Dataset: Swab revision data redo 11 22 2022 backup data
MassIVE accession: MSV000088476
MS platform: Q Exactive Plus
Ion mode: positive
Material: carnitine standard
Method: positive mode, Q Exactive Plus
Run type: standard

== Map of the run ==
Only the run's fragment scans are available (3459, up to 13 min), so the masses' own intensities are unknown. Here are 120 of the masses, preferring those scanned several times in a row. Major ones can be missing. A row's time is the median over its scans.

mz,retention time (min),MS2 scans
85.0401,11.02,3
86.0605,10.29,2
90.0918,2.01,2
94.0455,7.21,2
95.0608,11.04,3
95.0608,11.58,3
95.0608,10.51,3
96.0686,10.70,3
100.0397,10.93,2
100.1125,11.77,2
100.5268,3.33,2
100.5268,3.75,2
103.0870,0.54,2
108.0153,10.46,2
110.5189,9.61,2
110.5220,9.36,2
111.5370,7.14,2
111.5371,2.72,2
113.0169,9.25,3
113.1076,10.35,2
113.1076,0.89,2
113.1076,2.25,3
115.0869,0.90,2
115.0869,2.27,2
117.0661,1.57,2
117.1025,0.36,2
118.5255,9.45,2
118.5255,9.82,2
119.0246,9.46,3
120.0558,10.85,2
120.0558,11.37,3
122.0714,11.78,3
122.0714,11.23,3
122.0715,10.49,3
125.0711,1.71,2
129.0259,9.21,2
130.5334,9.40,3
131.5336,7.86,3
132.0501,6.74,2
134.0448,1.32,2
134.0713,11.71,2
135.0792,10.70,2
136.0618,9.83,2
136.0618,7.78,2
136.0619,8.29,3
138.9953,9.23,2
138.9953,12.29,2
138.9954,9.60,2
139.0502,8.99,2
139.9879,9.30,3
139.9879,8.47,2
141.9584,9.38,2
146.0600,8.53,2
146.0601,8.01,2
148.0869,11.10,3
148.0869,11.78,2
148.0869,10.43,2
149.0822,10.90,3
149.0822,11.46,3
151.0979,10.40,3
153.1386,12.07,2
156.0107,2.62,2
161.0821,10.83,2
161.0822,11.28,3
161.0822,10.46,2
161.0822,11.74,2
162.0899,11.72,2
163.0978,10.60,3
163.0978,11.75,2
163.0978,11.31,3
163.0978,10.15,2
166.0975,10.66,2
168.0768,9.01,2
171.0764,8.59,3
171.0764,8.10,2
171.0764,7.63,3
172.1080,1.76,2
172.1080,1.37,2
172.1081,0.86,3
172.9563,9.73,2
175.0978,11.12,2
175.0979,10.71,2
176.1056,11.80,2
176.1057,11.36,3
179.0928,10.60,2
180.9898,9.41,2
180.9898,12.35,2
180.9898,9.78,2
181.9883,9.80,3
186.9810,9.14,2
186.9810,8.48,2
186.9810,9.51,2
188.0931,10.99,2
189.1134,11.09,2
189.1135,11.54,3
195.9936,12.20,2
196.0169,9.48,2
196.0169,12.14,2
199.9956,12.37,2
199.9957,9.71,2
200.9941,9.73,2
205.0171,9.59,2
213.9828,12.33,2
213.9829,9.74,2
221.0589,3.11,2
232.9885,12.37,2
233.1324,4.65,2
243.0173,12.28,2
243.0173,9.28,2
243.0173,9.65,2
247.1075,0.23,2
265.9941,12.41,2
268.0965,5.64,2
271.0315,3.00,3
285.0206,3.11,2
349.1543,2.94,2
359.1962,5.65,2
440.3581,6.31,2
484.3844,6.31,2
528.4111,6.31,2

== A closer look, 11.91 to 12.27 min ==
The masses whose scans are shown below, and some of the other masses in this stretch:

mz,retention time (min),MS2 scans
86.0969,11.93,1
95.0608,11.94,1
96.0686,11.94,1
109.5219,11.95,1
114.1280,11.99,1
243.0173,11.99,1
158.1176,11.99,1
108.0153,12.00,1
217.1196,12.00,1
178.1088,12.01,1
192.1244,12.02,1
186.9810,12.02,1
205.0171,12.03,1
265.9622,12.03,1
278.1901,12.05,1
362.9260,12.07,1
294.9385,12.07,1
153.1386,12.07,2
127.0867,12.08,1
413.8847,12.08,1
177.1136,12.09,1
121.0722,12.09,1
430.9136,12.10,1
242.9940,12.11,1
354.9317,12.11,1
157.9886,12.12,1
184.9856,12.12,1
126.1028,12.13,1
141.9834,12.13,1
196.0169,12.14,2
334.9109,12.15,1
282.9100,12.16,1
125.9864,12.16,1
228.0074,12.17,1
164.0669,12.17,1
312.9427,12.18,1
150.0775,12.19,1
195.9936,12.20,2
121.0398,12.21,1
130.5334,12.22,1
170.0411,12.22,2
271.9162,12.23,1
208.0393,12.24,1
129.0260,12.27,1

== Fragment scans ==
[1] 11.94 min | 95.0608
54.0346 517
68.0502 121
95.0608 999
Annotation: The ion is C5H7N2+.
Annotated peaks:
- 54.0346 C3H4N+
- 68.0502 C4H6N+
- 95.0608 C5H7N2+ precursor

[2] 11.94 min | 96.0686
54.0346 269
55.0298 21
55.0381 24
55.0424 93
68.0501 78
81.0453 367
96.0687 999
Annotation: Small ions: 81.0453 C4H5N2+, 68.0501 C4H6N+, 55.0298 C2H3N2+, 54.0346 C3H4N+. Formula: undetermined. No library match.

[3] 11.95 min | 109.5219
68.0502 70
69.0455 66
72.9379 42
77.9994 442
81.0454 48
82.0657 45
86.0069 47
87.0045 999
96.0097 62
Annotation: Formula: undetermined. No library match.

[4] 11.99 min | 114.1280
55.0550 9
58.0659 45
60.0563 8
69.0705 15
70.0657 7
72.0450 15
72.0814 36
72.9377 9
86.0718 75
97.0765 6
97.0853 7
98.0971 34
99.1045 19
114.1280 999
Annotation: Likely formula C7H15N ([M+H]+, ion C7H16N+).
Annotated peaks:
- 55.0550 C4H7+
- 58.0659 C3H8N+
- 69.0705 C5H9+
- 70.0657 C4H8N+
- 72.0814 C4H10N+
- 98.0971 C6H12N+
- 114.1280 C7H16N+ precursor
Structure candidates for C7H15N [M+H]+, most likely first:
- 1-methylazepane, CN1CCCCCC1 (0.20)
- N,N,1,2-tetramethylcyclopropan-1-amine, CC1CC1(C)N(C)C (0.11)
- CN(C)C1CC1(C)C (0.07)
- not listed (0.62)

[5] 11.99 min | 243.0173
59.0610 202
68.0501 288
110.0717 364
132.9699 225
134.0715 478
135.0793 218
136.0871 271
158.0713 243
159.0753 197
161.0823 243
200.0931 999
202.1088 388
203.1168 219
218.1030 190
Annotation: Reads as inorganic or metal-containing ion. A better scan would help confirm this.

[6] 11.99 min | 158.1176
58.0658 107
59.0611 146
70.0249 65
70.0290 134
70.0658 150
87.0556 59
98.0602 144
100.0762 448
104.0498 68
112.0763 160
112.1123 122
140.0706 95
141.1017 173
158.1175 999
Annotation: The ion is C8H16NO2+.
Annotated peaks:
- 58.0658 C3H8N+
- 70.0290 C3H4NO+
- 70.0658 C4H8N+
- 98.0602 C5H8NO+
- 100.0762 C5H10NO+
- 112.0763 C6H10NO+
- 112.1123 C7H14N+
- 158.1175 C8H16NO2+ precursor

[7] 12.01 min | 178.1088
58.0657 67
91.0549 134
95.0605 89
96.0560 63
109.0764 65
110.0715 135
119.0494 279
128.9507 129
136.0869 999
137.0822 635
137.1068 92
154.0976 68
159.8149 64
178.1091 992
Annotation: The ion is C8H12N5+.
Annotated peaks:
- 58.0657 C3H8N+
- 95.0605 C5H7N2+
- 96.0560 C4H6N3+
- 109.0764 C6H9N2+
- 110.0715 C5H8N3+
- 136.0869 C7H10N3+
- 137.0822 C6H9N4+
- 178.1091 C8H12N5+ precursor

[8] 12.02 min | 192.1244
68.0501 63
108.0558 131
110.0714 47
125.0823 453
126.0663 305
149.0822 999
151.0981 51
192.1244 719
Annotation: The ion is C9H14N5+.
Annotated peaks:
- 68.0501 C4H6N+
- 108.0558 C5H6N3+
- 110.0714 C5H8N3+
- 125.0823 C5H9N4+
- 149.0822 C7H9N4+
- 151.0981 C7H11N4+
- 192.1244 C9H14N5+ precursor

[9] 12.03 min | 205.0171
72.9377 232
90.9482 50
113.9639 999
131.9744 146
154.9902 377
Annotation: Reads as inorganic or metal-containing ion.

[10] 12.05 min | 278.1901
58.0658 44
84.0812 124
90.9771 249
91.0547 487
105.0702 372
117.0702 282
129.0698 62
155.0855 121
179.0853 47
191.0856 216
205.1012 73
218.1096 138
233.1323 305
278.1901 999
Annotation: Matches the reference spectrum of Amitriptyline. Formula C20H23N, ion [M+H]+, structure CN(C)CCC=C1c2ccccc2CCc2ccccc21.
Annotated peaks:
- 58.0658 C3H8N+ dimethyliminium
- 84.0812 C5H10N+
- 91.0547 C7H7+ benzyl/tropylium
- 105.0702 C8H9+
- 117.0702 C9H9+
- 129.0698 C10H9+
- 155.0855 C12H11+
- 179.0853 C14H11+
- 191.0856 C15H11+
- 205.1012 C16H13+ from *C=C1c2ccccc2CCc2ccccc21
- 218.1096 C17H14+•
- 233.1323 C18H17+
- 278.1901 C20H24N+ precursor

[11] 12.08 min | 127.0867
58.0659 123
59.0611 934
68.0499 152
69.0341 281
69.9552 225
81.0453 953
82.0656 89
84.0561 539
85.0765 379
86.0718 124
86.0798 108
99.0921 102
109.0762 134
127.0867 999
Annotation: Likely formula C6H10N2O ([M+H]+, ion C6H11N2O+).
Annotated peaks:
- 58.0659 C3H8N+
- 59.0611 C2H7N2+
- 68.0499 C4H6N+
- 69.0341 C4H5O+
- 81.0453 C4H5N2+
- 82.0656 C5H8N+
- 85.0765 C4H9N2+
- 99.0921 C5H11N2+
- 109.0762 C6H9N2+
- 127.0867 C6H11N2O+ precursor

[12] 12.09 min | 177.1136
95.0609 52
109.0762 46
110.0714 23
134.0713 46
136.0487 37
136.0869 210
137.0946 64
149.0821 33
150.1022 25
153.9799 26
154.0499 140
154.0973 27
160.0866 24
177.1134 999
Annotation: The ion is C9H13N4+.
Annotated peaks:
- 95.0609 C5H7N2+
- 109.0762 C6H9N2+
- 110.0714 C5H8N3+
- 134.0713 C7H8N3+
- 136.0869 C7H10N3+
- 137.0946 C7H11N3+•
- 149.0821 C7H9N4+
- 150.1022 C8H12N3+
- 160.0866 C9H10N3+
- 177.1134 C9H13N4+ precursor

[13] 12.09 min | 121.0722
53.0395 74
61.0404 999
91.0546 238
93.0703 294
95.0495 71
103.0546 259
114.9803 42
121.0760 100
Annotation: Possibly a dimer of the ion at 61.0404. Formula: undetermined. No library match.

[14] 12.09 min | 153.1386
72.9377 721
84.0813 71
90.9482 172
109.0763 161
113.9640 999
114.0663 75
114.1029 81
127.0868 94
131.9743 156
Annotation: Best ion formula, uncertain: C9H17N2+. This spectrum alone may not be enough to confirm it. Some main peaks are unassigned, so the spectrum may be mixed.

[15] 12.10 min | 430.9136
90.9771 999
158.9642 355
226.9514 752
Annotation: Reads as salt cluster ion.

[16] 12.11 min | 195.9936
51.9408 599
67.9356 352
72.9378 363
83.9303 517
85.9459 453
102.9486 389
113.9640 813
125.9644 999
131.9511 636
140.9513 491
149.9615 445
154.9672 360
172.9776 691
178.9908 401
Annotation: Reads as inorganic or metal-containing ion.

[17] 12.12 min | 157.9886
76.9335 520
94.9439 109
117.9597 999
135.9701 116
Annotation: Reads as inorganic or metal-containing ion.

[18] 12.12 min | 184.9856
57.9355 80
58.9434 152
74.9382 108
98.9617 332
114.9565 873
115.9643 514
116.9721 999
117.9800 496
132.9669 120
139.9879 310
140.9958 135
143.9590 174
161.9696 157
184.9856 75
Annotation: Reads as inorganic or metal-containing ion.

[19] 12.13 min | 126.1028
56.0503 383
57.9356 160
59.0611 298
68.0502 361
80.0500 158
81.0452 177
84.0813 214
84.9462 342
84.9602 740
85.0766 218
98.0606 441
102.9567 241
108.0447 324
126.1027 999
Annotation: Likely formula C6H11N3 ([M+H]+, ion C6H12N3+).

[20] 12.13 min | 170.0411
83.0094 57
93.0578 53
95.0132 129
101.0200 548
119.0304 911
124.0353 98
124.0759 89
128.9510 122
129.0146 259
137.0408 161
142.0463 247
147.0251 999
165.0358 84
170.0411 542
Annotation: Best ion formula, uncertain: C5H9NNaO4+. This spectrum alone may not be enough to confirm it.

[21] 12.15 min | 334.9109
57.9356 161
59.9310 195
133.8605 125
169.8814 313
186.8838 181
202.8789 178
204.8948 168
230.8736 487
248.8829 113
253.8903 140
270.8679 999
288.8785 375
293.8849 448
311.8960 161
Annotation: Reads as inorganic or metal-containing ion.

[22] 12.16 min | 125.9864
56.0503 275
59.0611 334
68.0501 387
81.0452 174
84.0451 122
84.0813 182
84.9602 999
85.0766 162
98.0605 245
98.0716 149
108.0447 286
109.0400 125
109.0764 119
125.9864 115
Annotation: Formula: undetermined. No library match.

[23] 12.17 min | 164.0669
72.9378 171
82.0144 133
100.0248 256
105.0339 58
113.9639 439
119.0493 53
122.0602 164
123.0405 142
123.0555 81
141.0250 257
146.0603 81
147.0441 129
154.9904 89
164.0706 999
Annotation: Formula: undetermined. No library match.

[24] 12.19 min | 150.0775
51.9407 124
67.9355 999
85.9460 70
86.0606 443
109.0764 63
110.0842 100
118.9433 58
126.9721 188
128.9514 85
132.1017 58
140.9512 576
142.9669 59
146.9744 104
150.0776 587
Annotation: Reads as inorganic or metal-containing ion.

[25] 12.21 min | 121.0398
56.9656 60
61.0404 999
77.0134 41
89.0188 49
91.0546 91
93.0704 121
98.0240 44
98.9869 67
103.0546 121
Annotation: Formula candidates: C6H5N2O+, score 0.83. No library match.

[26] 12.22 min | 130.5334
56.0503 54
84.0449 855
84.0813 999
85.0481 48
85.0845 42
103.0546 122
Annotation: Formula: undetermined. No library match.

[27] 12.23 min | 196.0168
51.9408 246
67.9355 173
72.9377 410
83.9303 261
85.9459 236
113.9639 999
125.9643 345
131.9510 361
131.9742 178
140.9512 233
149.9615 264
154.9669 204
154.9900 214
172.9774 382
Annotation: Reads as inorganic or metal-containing ion.

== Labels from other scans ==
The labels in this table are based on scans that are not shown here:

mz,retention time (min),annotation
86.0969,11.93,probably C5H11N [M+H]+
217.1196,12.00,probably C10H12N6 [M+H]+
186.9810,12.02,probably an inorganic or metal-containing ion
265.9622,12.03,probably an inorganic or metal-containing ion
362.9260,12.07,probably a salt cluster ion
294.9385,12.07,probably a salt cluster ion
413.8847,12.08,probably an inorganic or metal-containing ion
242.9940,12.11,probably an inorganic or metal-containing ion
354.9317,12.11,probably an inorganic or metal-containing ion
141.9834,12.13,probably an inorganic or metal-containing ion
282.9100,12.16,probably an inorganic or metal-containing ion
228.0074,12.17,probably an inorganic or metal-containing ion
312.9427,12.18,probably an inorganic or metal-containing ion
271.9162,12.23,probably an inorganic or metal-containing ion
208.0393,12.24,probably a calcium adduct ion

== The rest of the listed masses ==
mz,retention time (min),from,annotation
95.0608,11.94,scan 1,C5H7N2+
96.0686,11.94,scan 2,not assigned
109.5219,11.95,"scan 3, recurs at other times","not assigned (perhaps background, or a peak's tail)"
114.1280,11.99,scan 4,probably C7H15N [M+H]+
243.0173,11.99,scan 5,probably an inorganic or metal-containing ion
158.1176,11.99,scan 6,C8H16NO2+
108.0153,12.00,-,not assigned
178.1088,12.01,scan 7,C8H12N5+
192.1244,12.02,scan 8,C9H14N5+
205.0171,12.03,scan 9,probably an inorganic or metal-containing ion
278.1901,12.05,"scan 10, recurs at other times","putatively Amitriptyline, C20H23N [M+H]+ (perhaps background, or a peak's tail)"
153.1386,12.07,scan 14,tentatively C9H17N2+ (the spectrum may be mixed)
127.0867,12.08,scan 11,probably C6H10N2O [M+H]+
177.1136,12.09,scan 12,C9H13N4+
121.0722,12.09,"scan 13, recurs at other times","not assigned (perhaps background, or a peak's tail)"
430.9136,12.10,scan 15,probably a salt cluster ion
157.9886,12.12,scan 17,probably an inorganic or metal-containing ion
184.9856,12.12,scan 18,probably an inorganic or metal-containing ion
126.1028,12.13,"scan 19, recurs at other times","probably C6H11N3 [M+H]+ (perhaps background, or a peak's tail)"
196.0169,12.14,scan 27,probably an inorganic or metal-containing ion
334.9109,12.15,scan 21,probably an inorganic or metal-containing ion
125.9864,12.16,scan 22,not assigned
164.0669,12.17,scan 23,not assigned
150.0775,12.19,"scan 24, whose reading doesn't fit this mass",not assigned
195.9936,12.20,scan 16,probably an inorganic or metal-containing ion
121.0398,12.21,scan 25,not assigned
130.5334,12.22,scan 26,not assigned
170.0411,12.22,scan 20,tentatively C5H9NNaO4+
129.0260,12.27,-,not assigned